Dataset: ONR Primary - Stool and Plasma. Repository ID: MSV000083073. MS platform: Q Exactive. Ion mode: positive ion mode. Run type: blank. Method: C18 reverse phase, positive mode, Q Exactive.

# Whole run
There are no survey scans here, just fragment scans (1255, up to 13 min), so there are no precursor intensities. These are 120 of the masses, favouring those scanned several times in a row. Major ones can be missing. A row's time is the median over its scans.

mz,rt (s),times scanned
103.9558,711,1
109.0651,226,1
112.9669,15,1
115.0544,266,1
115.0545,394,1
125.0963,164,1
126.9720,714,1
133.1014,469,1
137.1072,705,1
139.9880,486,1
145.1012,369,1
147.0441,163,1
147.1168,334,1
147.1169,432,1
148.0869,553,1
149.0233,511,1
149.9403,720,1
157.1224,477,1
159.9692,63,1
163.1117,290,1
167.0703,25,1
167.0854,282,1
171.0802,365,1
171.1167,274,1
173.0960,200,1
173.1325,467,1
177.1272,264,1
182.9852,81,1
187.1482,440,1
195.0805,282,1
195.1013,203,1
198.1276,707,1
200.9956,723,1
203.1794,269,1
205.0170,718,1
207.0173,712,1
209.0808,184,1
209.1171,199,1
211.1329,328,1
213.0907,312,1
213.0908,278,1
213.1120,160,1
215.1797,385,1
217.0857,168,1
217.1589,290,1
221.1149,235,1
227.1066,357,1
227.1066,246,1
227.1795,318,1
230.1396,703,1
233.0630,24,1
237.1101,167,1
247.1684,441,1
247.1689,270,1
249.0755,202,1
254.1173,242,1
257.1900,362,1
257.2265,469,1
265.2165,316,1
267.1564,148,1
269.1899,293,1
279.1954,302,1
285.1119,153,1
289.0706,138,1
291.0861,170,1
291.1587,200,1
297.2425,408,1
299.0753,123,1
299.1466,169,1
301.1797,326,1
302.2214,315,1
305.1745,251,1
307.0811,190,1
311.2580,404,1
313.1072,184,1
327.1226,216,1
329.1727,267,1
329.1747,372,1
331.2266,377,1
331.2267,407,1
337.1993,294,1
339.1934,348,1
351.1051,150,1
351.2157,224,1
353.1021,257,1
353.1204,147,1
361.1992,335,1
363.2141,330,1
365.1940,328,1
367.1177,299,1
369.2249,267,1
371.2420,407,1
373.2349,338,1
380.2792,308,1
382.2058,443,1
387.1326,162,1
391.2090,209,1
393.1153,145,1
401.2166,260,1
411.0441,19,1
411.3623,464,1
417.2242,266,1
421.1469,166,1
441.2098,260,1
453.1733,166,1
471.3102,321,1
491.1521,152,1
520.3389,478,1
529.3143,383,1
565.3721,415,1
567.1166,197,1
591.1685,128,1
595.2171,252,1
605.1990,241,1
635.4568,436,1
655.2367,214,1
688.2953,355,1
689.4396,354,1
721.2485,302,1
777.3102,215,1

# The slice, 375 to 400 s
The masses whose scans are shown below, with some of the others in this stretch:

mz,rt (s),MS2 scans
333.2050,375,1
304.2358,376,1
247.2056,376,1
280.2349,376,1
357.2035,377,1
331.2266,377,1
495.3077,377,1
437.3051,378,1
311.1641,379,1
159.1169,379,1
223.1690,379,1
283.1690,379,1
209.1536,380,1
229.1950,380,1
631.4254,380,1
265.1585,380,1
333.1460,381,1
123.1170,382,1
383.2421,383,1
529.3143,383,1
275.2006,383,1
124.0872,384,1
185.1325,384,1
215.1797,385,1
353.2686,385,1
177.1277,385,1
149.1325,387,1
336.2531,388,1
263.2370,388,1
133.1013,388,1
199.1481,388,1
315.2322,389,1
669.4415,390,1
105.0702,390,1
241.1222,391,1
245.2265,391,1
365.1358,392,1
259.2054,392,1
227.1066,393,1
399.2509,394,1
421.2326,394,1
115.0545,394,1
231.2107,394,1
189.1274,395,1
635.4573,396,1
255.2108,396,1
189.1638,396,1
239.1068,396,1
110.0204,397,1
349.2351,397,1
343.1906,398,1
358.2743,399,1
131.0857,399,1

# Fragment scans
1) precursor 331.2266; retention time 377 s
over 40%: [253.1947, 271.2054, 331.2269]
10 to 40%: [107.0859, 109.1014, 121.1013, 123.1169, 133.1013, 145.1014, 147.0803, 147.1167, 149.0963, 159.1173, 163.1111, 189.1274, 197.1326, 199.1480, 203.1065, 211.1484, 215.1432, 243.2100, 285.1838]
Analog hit: 7-hydroxy-1,4a-dimethyl-9-oxo-7-propan-2-yl-2,3,4,4b,5,6,10,10a-octahydrophenanthrene-1-carboxylic acid | CC(C)C1(O)C=C2C(=O)CC3C(C)(C(=O)O)CCCC3(C)C2CC1 | [M+H-H2O]+ | delta +14.0157 | +CH2. (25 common, 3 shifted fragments) That gives C21H31O3+. The formula is firmer than the structure.
Peak formulas, by exact mass: 107.0859 = C8H11+; 109.1014 = C8H13+; 121.1013 = C9H13+; 123.1169 = C9H15+; 133.1013 = C10H13+; 145.1014 = C11H13+; 147.0803 = C10H11O+; 147.1167 = C11H15+; 149.0963 = C10H13O+; 159.1173 = C12H15+; 163.1111 = C11H15O+; 189.1274 = C13H17O+; 197.1326 = C15H17+; 199.1480 = C15H19+; 211.1484 = C16H19+; 215.1432 = C15H19O+; 253.1947 = C19H25+ (C2H6O3 lost); 271.2054 = C19H27O+ (C2H4O2 lost); 331.2269 = C21H31O3+ precursor

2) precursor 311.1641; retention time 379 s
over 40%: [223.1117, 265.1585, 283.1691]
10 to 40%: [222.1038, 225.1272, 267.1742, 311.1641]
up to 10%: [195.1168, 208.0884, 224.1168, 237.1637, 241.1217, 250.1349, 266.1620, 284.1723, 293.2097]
Ion formula C20H23O3+; adduct and structure open. (p = 0.97).
Peak formulas, by exact mass: 195.1168 = C15H15+; 222.1038 = C16H14O+•; 223.1117 = C16H15O+ (C4H8O2 lost); 225.1272 = C16H17O+ (C4H6O2 lost); 265.1585 = C19H21O+ (CH2O2 lost); 267.1742 = C19H23O+ (CO2 lost); 283.1691 = C19H23O2+ (CO lost); 311.1641 = C20H23O3+ precursor

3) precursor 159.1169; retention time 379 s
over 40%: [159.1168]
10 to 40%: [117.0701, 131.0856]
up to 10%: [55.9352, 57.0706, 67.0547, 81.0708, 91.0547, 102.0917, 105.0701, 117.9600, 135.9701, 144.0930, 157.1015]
Ion formula C12H15+; adduct and structure open. (p = 1.00).
Peak formulas, by exact mass: 57.0706 = C4H9+; 67.0547 = C5H7+ (C7H8 lost); 81.0708 = C6H9+ (C6H6 lost); 91.0547 = C7H7+ (C5H8 lost); 105.0701 = C8H9+ (C4H6 lost); 117.0701 = C9H9+ (C3H6 lost); 131.0856 = C10H11+ (C2H4 lost); 144.0930 = C11H12+•; 159.1168 = C12H15+ precursor

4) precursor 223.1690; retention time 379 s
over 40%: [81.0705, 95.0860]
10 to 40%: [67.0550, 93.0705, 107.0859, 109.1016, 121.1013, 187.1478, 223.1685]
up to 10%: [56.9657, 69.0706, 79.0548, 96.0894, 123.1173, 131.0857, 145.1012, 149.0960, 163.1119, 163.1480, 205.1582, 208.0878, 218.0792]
Ion formula C14H23O2+; adduct and structure open. (p = 1.00).
Peak formulas, by exact mass: 67.0550 = C5H7+; 69.0706 = C5H9+; 79.0548 = C6H7+; 81.0705 = C6H9+; 93.0705 = C7H9+; 95.0860 = C7H11+; 107.0859 = C8H11+; 109.1016 = C8H13+; 121.1013 = C9H13+; 123.1173 = C9H15+; 145.1012 = C11H13+; 149.0960 = C10H13O+ (C4H10O lost); 163.1119 = C11H15O+ (C3H8O lost); 163.1480 = C12H19+ (C2H4O2 lost); 187.1478 = C14H19+ (2 H2O lost); 205.1582 = C14H21O+ (H2O lost); 223.1685 = C14H23O2+ precursor

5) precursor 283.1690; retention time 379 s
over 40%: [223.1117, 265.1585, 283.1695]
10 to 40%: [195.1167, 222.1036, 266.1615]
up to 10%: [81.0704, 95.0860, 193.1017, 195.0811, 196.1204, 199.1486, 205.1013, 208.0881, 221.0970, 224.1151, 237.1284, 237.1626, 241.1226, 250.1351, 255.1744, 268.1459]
Ion formula C19H23O2+; adduct and structure open. (p = 1.00).
Peak formulas, by exact mass: 95.0860 = C7H11+; 193.1017 = C15H13+ (C4H10O2 lost); 195.1167 = C15H15+ (C4H8O2 lost); 222.1036 = C16H14O+•; 223.1117 = C16H15O+ (C3H8O lost); 241.1226 = C16H17O2+ (C3H6 lost); 265.1585 = C19H21O+ (H2O lost); 283.1695 = C19H23O2+ precursor

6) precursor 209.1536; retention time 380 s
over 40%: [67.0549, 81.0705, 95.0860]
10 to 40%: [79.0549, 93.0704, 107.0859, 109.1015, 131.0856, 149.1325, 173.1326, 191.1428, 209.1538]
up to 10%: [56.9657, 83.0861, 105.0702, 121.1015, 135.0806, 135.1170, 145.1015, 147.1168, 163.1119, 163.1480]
Ion formula C13H21O2+; adduct and structure open. (p = 1.00).
Peak formulas, by exact mass: 67.0549 = C5H7+; 79.0549 = C6H7+; 81.0705 = C6H9+; 83.0861 = C6H11+; 93.0704 = C7H9+; 95.0860 = C7H11+; 105.0702 = C8H9+; 107.0859 = C8H11+; 109.1015 = C8H13+; 121.1015 = C9H13+ (C4H8O2 lost); 131.0856 = C10H11+; 135.0806 = C9H11O+ (C4H10O lost); 135.1170 = C10H15+ (C3H6O2 lost); 145.1015 = C11H13+; 147.1168 = C11H15+ (C2H6O2 lost); 149.1325 = C11H17+ (C2H4O2 lost); 163.1119 = C11H15O+ (C2H6O lost); 163.1480 = C12H19+ (CH2O2 lost); 173.1326 = C13H17+ (2 H2O lost); 191.1428 = C13H19O+ (H2O lost); 209.1538 = C13H21O2+ precursor

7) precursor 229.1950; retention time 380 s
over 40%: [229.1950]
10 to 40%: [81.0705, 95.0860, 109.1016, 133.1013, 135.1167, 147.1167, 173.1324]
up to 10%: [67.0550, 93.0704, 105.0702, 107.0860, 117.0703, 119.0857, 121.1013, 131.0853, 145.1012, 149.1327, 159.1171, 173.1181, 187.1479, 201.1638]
Ion formula C17H25+; adduct and structure open. (p = 0.99).
Peak formulas, by exact mass: 67.0550 = C5H7+; 81.0705 = C6H9+; 93.0704 = C7H9+; 95.0860 = C7H11+; 105.0702 = C8H9+; 107.0860 = C8H11+; 109.1016 = C8H13+; 117.0703 = C9H9+; 119.0857 = C9H11+; 121.1013 = C9H13+; 131.0853 = C10H11+ (C7H14 lost); 133.1013 = C10H13+ (C7H12 lost); 135.1167 = C10H15+ (C7H10 lost); 145.1012 = C11H13+ (C6H12 lost); 147.1167 = C11H15+ (C6H10 lost); 149.1327 = C11H17+ (C6H8 lost); 159.1171 = C12H15+ (C5H10 lost); 173.1324 = C13H17+ (C4H8 lost); 187.1479 = C14H19+ (C3H6 lost); 201.1638 = C15H21+ (C2H4 lost); 229.1950 = C17H25+ precursor

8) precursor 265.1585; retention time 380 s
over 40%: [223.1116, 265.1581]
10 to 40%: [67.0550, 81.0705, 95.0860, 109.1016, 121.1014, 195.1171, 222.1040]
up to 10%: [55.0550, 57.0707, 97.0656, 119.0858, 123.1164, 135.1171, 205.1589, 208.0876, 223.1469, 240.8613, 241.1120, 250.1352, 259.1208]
Ion formula C19H21O+; adduct and structure open. (p = 1.00).
Peak formulas, by exact mass: 55.0550 = C4H7+; 57.0707 = C4H9+; 67.0550 = C5H7+; 81.0705 = C6H9+; 95.0860 = C7H11+; 97.0656 = C6H9O+; 109.1016 = C8H13+; 119.0858 = C9H11+; 121.1014 = C9H13+; 123.1164 = C9H15+; 135.1171 = C10H15+; 195.1171 = C15H15+ (C4H6O lost); 208.0876 = C15H12O+•; 222.1040 = C16H14O+•; 223.1116 = C16H15O+ (C3H6 lost); 250.1352 = C18H18O+•; 265.1581 = C19H21O+ precursor
Chance of each structure for C19H22O2 [M+H-H2O]+: 0.11 Cannabivarin, CCCc1cc(O)c2c(c1)OC(C)(C)c1ccc(C)cc1-2; 0.04 C=C1CCc2c(C)ccc3c2C(O)(C1)C(=O)C(C(C)C)=C3; 0.85 other

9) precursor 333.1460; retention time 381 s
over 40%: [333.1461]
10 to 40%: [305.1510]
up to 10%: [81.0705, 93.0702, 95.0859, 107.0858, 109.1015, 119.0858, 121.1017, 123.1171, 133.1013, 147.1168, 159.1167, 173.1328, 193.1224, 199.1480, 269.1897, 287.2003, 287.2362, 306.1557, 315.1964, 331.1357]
Ion formula C20H22NaO3+; adduct and structure open. Another ion of the same compound would help confirm this. (p = 0.93).
Peak formulas, by exact mass: 81.0705 = C6H9+; 93.0702 = C7H9+; 95.0859 = C7H11+; 107.0858 = C8H11+; 109.1015 = C8H13+; 119.0858 = C9H11+; 121.1017 = C9H13+; 123.1171 = C9H15+; 133.1013 = C10H13+; 147.1168 = C11H15+; 159.1167 = C12H15+; 173.1328 = C13H17+; 193.1224 = C12H17O2+; 199.1480 = C15H19+; 305.1510 = C19H22NaO2+ (CO lost); 333.1461 = C20H22NaO3+ precursor

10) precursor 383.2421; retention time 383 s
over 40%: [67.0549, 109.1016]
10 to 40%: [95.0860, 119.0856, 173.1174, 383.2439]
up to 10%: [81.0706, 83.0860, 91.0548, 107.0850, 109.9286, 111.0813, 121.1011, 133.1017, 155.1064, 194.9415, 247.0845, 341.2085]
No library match. Formula: undetermined. Fragments with one fitting formula: 173.1174 C9H17O3+, 119.0856 C9H11+, 109.1016 C8H13+, 95.0860 C7H11+, 83.0860 C6H11+.

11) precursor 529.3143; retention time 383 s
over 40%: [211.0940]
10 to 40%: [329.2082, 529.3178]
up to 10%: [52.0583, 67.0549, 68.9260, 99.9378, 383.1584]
Best ion formula, uncertain: C29H46NaO7+. (p = 0.65).
Peak formulas, by exact mass: 67.0549 = C5H7+; 211.0940 = C9H16NaO4+; 329.2082 = C19H30NaO3+; 529.3178 = C29H46NaO7+ precursor

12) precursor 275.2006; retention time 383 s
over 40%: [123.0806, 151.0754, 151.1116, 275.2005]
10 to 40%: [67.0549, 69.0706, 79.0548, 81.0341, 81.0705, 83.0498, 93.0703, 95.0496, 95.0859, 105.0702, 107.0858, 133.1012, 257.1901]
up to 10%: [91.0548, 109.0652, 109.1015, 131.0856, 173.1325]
Ion formula C18H27O2+; adduct and structure open. (p = 1.00).
Peak formulas, by exact mass: 67.0549 = C5H7+; 69.0706 = C5H9+; 79.0548 = C6H7+; 81.0341 = C5H5O+; 81.0705 = C6H9+; 83.0498 = C5H7O+; 91.0548 = C7H7+; 93.0703 = C7H9+; 95.0496 = C6H7O+; 95.0859 = C7H11+; 105.0702 = C8H9+; 107.0858 = C8H11+; 109.0652 = C7H9O+; 109.1015 = C8H13+; 123.0806 = C8H11O+; 131.0856 = C10H11+; 133.1012 = C10H13+; 151.0754 = C9H11O2+; 151.1116 = C10H15O+; 173.1325 = C13H17+; 257.1901 = C18H25O+ (H2O lost); 275.2005 = C18H27O2+ precursor

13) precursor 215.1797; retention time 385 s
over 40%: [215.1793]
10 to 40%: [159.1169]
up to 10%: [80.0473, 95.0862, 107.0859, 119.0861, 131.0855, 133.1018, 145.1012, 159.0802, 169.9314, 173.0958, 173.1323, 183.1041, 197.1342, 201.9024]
Ion formula C16H23+; adduct and structure open. (p = 0.98).
Peak formulas, by exact mass: 95.0862 = C7H11+; 107.0859 = C8H11+; 119.0861 = C9H11+ (C7H12 lost); 131.0855 = C10H11+ (C6H12 lost); 133.1018 = C10H13+ (C6H10 lost); 145.1012 = C11H13+ (C5H10 lost); 159.1169 = C12H15+ (C4H8 lost); 173.1323 = C13H17+ (C3H6 lost); 215.1793 = C16H23+ precursor

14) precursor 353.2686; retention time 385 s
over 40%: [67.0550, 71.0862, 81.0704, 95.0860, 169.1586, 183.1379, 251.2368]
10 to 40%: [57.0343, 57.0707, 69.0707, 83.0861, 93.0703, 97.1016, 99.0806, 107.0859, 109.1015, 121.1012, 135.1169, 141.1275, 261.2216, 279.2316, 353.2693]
Ion formula C21H37O4+; adduct and structure open. (p = 1.00).
Peak formulas, by exact mass: 57.0343 = C3H5O+; 57.0707 = C4H9+; 67.0550 = C5H7+; 69.0707 = C5H9+; 71.0862 = C5H11+; 81.0704 = C6H9+; 83.0861 = C6H11+; 93.0703 = C7H9+; 95.0860 = C7H11+; 97.1016 = C7H13+; 99.0806 = C6H11O+; 107.0859 = C8H11+; 109.1015 = C8H13+; 121.1012 = C9H13+; 135.1169 = C10H15+; 141.1275 = C9H17O+; 169.1586 = C11H21O+; 183.1379 = C11H19O2+; 251.2368 = C17H31O+; 261.2216 = C18H29O+ (C3H8O3 lost); 279.2316 = C18H31O2+ (C3H6O2 lost); 353.2693 = C21H37O4+ precursor

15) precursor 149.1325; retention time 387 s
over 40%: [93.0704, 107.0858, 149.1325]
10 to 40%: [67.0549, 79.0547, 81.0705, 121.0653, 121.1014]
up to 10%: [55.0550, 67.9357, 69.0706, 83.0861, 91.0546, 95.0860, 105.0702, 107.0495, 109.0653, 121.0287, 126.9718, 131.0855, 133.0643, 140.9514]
Ion formula C11H17+; adduct and structure open. (p = 1.00).
Peak formulas, by exact mass: 55.0550 = C4H7+ (C7H10 lost); 67.0549 = C5H7+ (C6H10 lost); 69.0706 = C5H9+ (C6H8 lost); 79.0547 = C6H7+ (C5H10 lost); 81.0705 = C6H9+ (C5H8 lost); 83.0861 = C6H11+ (C5H6 lost); 91.0546 = C7H7+ (C4H10 lost); 93.0704 = C7H9+ (C4H8 lost); 95.0860 = C7H11+ (C4H6 lost); 105.0702 = C8H9+ (C3H8 lost); 107.0858 = C8H11+ (C3H6 lost); 121.1014 = C9H13+ (C2H4 lost); 149.1325 = C11H17+ precursor

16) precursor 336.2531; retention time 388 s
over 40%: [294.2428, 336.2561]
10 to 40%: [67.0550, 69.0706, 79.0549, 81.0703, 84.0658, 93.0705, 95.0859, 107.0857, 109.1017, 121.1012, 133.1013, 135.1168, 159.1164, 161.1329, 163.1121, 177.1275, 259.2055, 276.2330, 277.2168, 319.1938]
Ion formula C20H34NO3+; adduct and structure open. (p = 0.99).
Peak formulas, by exact mass: 67.0550 = C5H7+; 69.0706 = C5H9+; 79.0549 = C6H7+; 81.0703 = C6H9+; 93.0705 = C7H9+; 95.0859 = C7H11+; 107.0857 = C8H11+; 109.1017 = C8H13+; 121.1012 = C9H13+; 133.1013 = C10H13+; 135.1168 = C10H15+; 159.1164 = C12H15+; 161.1329 = C12H17+; 163.1121 = C11H15O+; 177.1275 = C12H17O+; 259.2055 = C18H27O+ (C2H7NO2 lost); 276.2330 = C18H30NO+ (C2H4O2 lost); 277.2168 = C18H29O2+ (C2H5NO lost); 294.2428 = C18H32NO2+ (C2H2O lost); 336.2561 = C20H34NO3+ precursor

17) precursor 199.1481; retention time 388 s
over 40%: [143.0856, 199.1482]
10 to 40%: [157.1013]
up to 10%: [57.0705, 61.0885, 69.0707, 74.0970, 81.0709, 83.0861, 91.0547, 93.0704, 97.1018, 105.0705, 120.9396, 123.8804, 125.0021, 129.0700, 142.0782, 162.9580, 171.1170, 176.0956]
Ion formula C15H19+; adduct and structure open. (p = 1.00).
Peak formulas, by exact mass: 57.0705 = C4H9+; 69.0707 = C5H9+; 81.0709 = C6H9+; 83.0861 = C6H11+; 91.0547 = C7H7+; 93.0704 = C7H9+; 97.1018 = C7H13+; 105.0705 = C8H9+ (C7H10 lost); 129.0700 = C10H9+ (C5H10 lost); 143.0856 = C11H11+ (C4H8 lost); 157.1013 = C12H13+ (C3H6 lost); 171.1170 = C13H15+ (C2H4 lost); 199.1482 = C15H19+ precursor

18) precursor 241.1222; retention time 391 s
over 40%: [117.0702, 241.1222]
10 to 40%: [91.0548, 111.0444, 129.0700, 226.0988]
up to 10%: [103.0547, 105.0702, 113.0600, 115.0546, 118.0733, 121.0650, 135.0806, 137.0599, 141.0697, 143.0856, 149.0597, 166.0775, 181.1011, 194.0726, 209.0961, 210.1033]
Ion formula C16H17O2+; adduct and structure open. (p = 1.00).
Peak formulas, by exact mass: 91.0548 = C7H7+; 103.0547 = C8H7+; 105.0702 = C8H9+; 111.0444 = C6H7O2+; 113.0600 = C6H9O2+; 115.0546 = C9H7+; 117.0702 = C9H9+; 121.0650 = C8H9O+; 129.0700 = C10H9+; 135.0806 = C9H11O+; 137.0599 = C8H9O2+; 141.0697 = C11H9+; 143.0856 = C11H11+ (C5H6O2 lost); 149.0597 = C9H9O2+ (C7H8 lost); 181.1011 = C14H13+ (C2H4O2 lost); 209.0961 = C15H13O+ (CH4O lost); 226.0988 = C15H14O2+•; 241.1222 = C16H17O2+ precursor

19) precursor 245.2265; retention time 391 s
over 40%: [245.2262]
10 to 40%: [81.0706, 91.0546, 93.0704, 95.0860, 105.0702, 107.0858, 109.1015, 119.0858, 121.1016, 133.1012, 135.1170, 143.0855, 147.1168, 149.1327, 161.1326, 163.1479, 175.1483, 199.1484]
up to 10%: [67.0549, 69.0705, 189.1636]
Ion formula C18H29+; adduct and structure open. (p = 1.00).
Peak formulas, by exact mass: 67.0549 = C5H7+; 69.0705 = C5H9+; 81.0706 = C6H9+; 91.0546 = C7H7+; 93.0704 = C7H9+; 95.0860 = C7H11+; 105.0702 = C8H9+; 107.0858 = C8H11+; 109.1015 = C8H13+; 119.0858 = C9H11+; 121.1016 = C9H13+; 133.1012 = C10H13+; 135.1170 = C10H15+; 147.1168 = C11H15+ (C7H14 lost); 149.1327 = C11H17+ (C7H12 lost); 161.1326 = C12H17+ (C6H12 lost); 163.1479 = C12H19+ (C6H10 lost); 175.1483 = C13H19+ (C5H10 lost); 189.1636 = C14H21+ (C4H8 lost); 245.2262 = C18H29+ precursor

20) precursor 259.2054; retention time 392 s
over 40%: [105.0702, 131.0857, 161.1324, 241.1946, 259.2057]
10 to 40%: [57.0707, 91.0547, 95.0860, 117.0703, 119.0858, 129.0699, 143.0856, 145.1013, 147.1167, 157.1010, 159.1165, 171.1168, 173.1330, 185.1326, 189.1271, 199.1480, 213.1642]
Ion formula C18H27O+; adduct and structure open. (p = 1.00).
Peak formulas, by exact mass: 57.0707 = C4H9+; 91.0547 = C7H7+; 95.0860 = C7H11+; 105.0702 = C8H9+; 117.0703 = C9H9+; 119.0858 = C9H11+; 129.0699 = C10H9+; 131.0857 = C10H11+; 143.0856 = C11H11+; 145.1013 = C11H13+; 147.1167 = C11H15+; 157.1010 = C12H13+; 159.1165 = C12H15+; 161.1324 = C12H17+ (C6H10O lost); 171.1168 = C13H15+ (C5H12O lost); 173.1330 = C13H17+ (C5H10O lost); 185.1326 = C14H17+ (C4H10O lost); 189.1271 = C13H17O+ (C5H10 lost); 199.1480 = C15H19+ (C3H8O lost); 213.1642 = C16H21+ (C2H6O lost); 241.1946 = C18H25+ (H2O lost); 259.2057 = C18H27O+ precursor

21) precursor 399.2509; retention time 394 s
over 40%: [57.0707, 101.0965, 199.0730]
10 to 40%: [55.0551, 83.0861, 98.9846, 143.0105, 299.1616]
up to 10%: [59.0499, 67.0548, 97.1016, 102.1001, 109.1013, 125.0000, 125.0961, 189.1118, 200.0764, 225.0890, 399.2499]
Best structure, with high confidence: Tri(butoxyethyl)phosphate, CCCCOCCOP(=O)(OCCOCCCC)OCCOCCCC (C18H39O7P, [M+H]+). (p = 0.97).
Peak formulas, by exact mass: 55.0551 = C4H7+; 57.0707 = C4H9+ (piece *CCCC); 59.0499 = C3H7O+; 83.0861 = C6H11+; 98.9846 = H4O4P+; 101.0965 = C6H13O+ (piece *CCOCCCC); 109.1013 = C8H13+; 125.0000 = C2H6O4P+; 143.0105 = C2H8O5P+; 199.0730 = C6H16O5P+; 299.1616 = C12H28O6P+ (piece *OP(=O)(OCCOCCCC)OCCOCCCC); 399.2499 = C18H40O7P+ precursor
Chance of each structure for C18H39O7P [M+H]+: 0.97 Tri(butoxyethyl)phosphate, CCCCOCCOP(=O)(OCCOCCCC)OCCOCCCC; 0.03 other

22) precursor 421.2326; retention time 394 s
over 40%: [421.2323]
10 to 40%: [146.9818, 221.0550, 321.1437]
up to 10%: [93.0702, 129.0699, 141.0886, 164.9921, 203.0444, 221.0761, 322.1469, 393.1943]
Elutes with scan 21, and together they fit one molecule, C18H39O7P, as [M+H]+ there and [M+Na]+ here. The ion is then C18H39NaO7P+.
Peak formulas, by exact mass: 141.0886 = C6H14NaO2+; 146.9818 = C2H5NaO4P+; 203.0444 = C6H13NaO4P+; 221.0550 = C6H15NaO5P+; 321.1437 = C12H27NaO6P+; 421.2323 = C18H39NaO7P+ precursor
Chance of each structure for C18H39O7P [M+Na]+: 0.17 Tri(butoxyethyl)phosphate, CCCCOCCOP(=O)(OCCOCCCC)OCCOCCCC; 0.83 other

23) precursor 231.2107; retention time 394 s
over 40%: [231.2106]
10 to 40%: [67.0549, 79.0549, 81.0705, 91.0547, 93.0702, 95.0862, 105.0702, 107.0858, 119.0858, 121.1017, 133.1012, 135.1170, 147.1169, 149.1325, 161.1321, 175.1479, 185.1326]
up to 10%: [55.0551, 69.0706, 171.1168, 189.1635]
Ion formula C17H27+; adduct and structure open. (p = 1.00).
Peak formulas, by exact mass: 55.0551 = C4H7+; 67.0549 = C5H7+; 69.0706 = C5H9+; 79.0549 = C6H7+; 81.0705 = C6H9+; 91.0547 = C7H7+; 93.0702 = C7H9+; 95.0862 = C7H11+; 105.0702 = C8H9+; 107.0858 = C8H11+; 119.0858 = C9H11+; 121.1017 = C9H13+; 133.1012 = C10H13+ (C7H14 lost); 135.1170 = C10H15+ (C7H12 lost); 147.1169 = C11H15+ (C6H12 lost); 149.1325 = C11H17+ (C6H10 lost); 161.1321 = C12H17+ (C5H10 lost); 175.1479 = C13H19+ (C4H8 lost); 189.1635 = C14H21+ (C3H6 lost); 231.2106 = C17H27+ precursor

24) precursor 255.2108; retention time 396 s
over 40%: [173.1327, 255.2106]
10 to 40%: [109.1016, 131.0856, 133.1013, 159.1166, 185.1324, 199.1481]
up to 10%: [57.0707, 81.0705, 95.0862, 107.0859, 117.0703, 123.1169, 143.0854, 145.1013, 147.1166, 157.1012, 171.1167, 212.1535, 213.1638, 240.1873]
Ion formula C19H27+; adduct and structure open. (p = 1.00).
Peak formulas, by exact mass: 57.0707 = C4H9+; 81.0705 = C6H9+; 95.0862 = C7H11+; 107.0859 = C8H11+; 109.1016 = C8H13+; 117.0703 = C9H9+; 123.1169 = C9H15+; 131.0856 = C10H11+; 133.1013 = C10H13+; 143.0854 = C11H11+; 145.1013 = C11H13+; 147.1166 = C11H15+; 157.1012 = C12H13+ (C7H14 lost); 159.1166 = C12H15+ (C7H12 lost); 171.1167 = C13H15+ (C6H12 lost); 173.1327 = C13H17+ (C6H10 lost); 185.1324 = C14H17+ (C5H10 lost); 199.1481 = C15H19+ (C4H8 lost); 213.1638 = C16H21+ (C3H6 lost); 240.1873 = C18H24+•; 255.2106 = C19H27+ precursor

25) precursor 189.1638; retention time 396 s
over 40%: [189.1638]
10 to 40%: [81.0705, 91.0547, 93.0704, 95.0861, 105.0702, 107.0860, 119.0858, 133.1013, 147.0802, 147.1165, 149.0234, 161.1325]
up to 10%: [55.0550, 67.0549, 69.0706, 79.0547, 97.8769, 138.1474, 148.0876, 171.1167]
Ion formula C14H21+; adduct and structure open. (p = 1.00).
Peak formulas, by exact mass: 55.0550 = C4H7+; 67.0549 = C5H7+; 69.0706 = C5H9+; 79.0547 = C6H7+; 81.0705 = C6H9+; 91.0547 = C7H7+ (C7H14 lost); 93.0704 = C7H9+ (C7H12 lost); 95.0861 = C7H11+ (C7H10 lost); 105.0702 = C8H9+ (C6H12 lost); 107.0860 = C8H11+ (C6H10 lost); 119.0858 = C9H11+ (C5H10 lost); 133.1013 = C10H13+ (C4H8 lost); 147.1165 = C11H15+ (C3H6 lost); 161.1325 = C12H17+ (C2H4 lost); 189.1638 = C14H21+ precursor

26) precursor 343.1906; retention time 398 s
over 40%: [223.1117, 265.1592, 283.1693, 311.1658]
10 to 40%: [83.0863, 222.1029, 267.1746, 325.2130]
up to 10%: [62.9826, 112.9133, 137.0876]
Ion formula C21H27O4+; adduct and structure open. (p = 1.00).
Peak formulas, by exact mass: 83.0863 = C6H11+; 223.1117 = C16H15O+; 265.1592 = C19H21O+ (C2H6O3 lost); 267.1746 = C19H23O+ (C2H4O3 lost); 283.1693 = C19H23O2+ (C2H4O2 lost)

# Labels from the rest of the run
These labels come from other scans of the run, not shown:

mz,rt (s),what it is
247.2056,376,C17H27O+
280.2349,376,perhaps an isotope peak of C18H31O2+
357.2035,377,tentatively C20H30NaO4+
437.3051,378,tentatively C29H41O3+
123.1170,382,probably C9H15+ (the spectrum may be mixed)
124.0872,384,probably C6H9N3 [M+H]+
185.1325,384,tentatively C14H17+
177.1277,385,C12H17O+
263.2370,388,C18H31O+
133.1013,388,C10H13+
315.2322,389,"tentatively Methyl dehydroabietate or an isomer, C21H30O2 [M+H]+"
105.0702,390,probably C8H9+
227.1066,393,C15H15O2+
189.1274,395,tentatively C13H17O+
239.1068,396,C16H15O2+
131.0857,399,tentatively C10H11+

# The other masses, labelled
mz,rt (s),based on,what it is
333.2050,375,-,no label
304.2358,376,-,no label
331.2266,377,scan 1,C21H31O3+
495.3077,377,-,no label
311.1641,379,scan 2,C20H23O3+
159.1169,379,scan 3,C12H15+
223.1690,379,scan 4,C14H23O2+
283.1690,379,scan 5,C19H23O2+
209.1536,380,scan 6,C13H21O2+
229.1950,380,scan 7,C17H25+
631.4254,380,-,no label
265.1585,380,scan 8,C19H21O+
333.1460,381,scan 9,probably C20H22NaO3+
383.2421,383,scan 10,no label
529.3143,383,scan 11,tentatively C29H46NaO7+
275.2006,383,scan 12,C18H27O2+
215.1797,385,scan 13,C16H23+
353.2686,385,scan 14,C21H37O4+
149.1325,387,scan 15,C11H17+
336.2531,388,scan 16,C20H34NO3+
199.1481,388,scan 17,C15H19+
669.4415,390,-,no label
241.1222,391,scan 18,C16H17O2+
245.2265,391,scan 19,C18H29+
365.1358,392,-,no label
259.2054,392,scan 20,C18H27O+
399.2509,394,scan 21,"Tri(butoxyethyl)phosphate, C18H39O7P [M+H]+, usually a lab contaminant"
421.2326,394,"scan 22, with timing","probably [M+Na]+ of the molecule that gives 399.2509 (Tri(butoxyethyl)phosphate), usually a lab contaminant"
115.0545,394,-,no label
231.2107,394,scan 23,C17H27+
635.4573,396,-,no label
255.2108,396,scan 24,C19H27+
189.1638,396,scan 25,C14H21+
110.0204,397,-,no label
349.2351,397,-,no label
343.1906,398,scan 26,C21H27O4+
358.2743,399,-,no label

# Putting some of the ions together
- At 394 s, 2 masses probably come from one molecule, Tri(butoxyethyl)phosphate (C18H39O7P), usually a lab contaminant: 399.2509 [M+H]+ and 421.2326 [M+Na]+.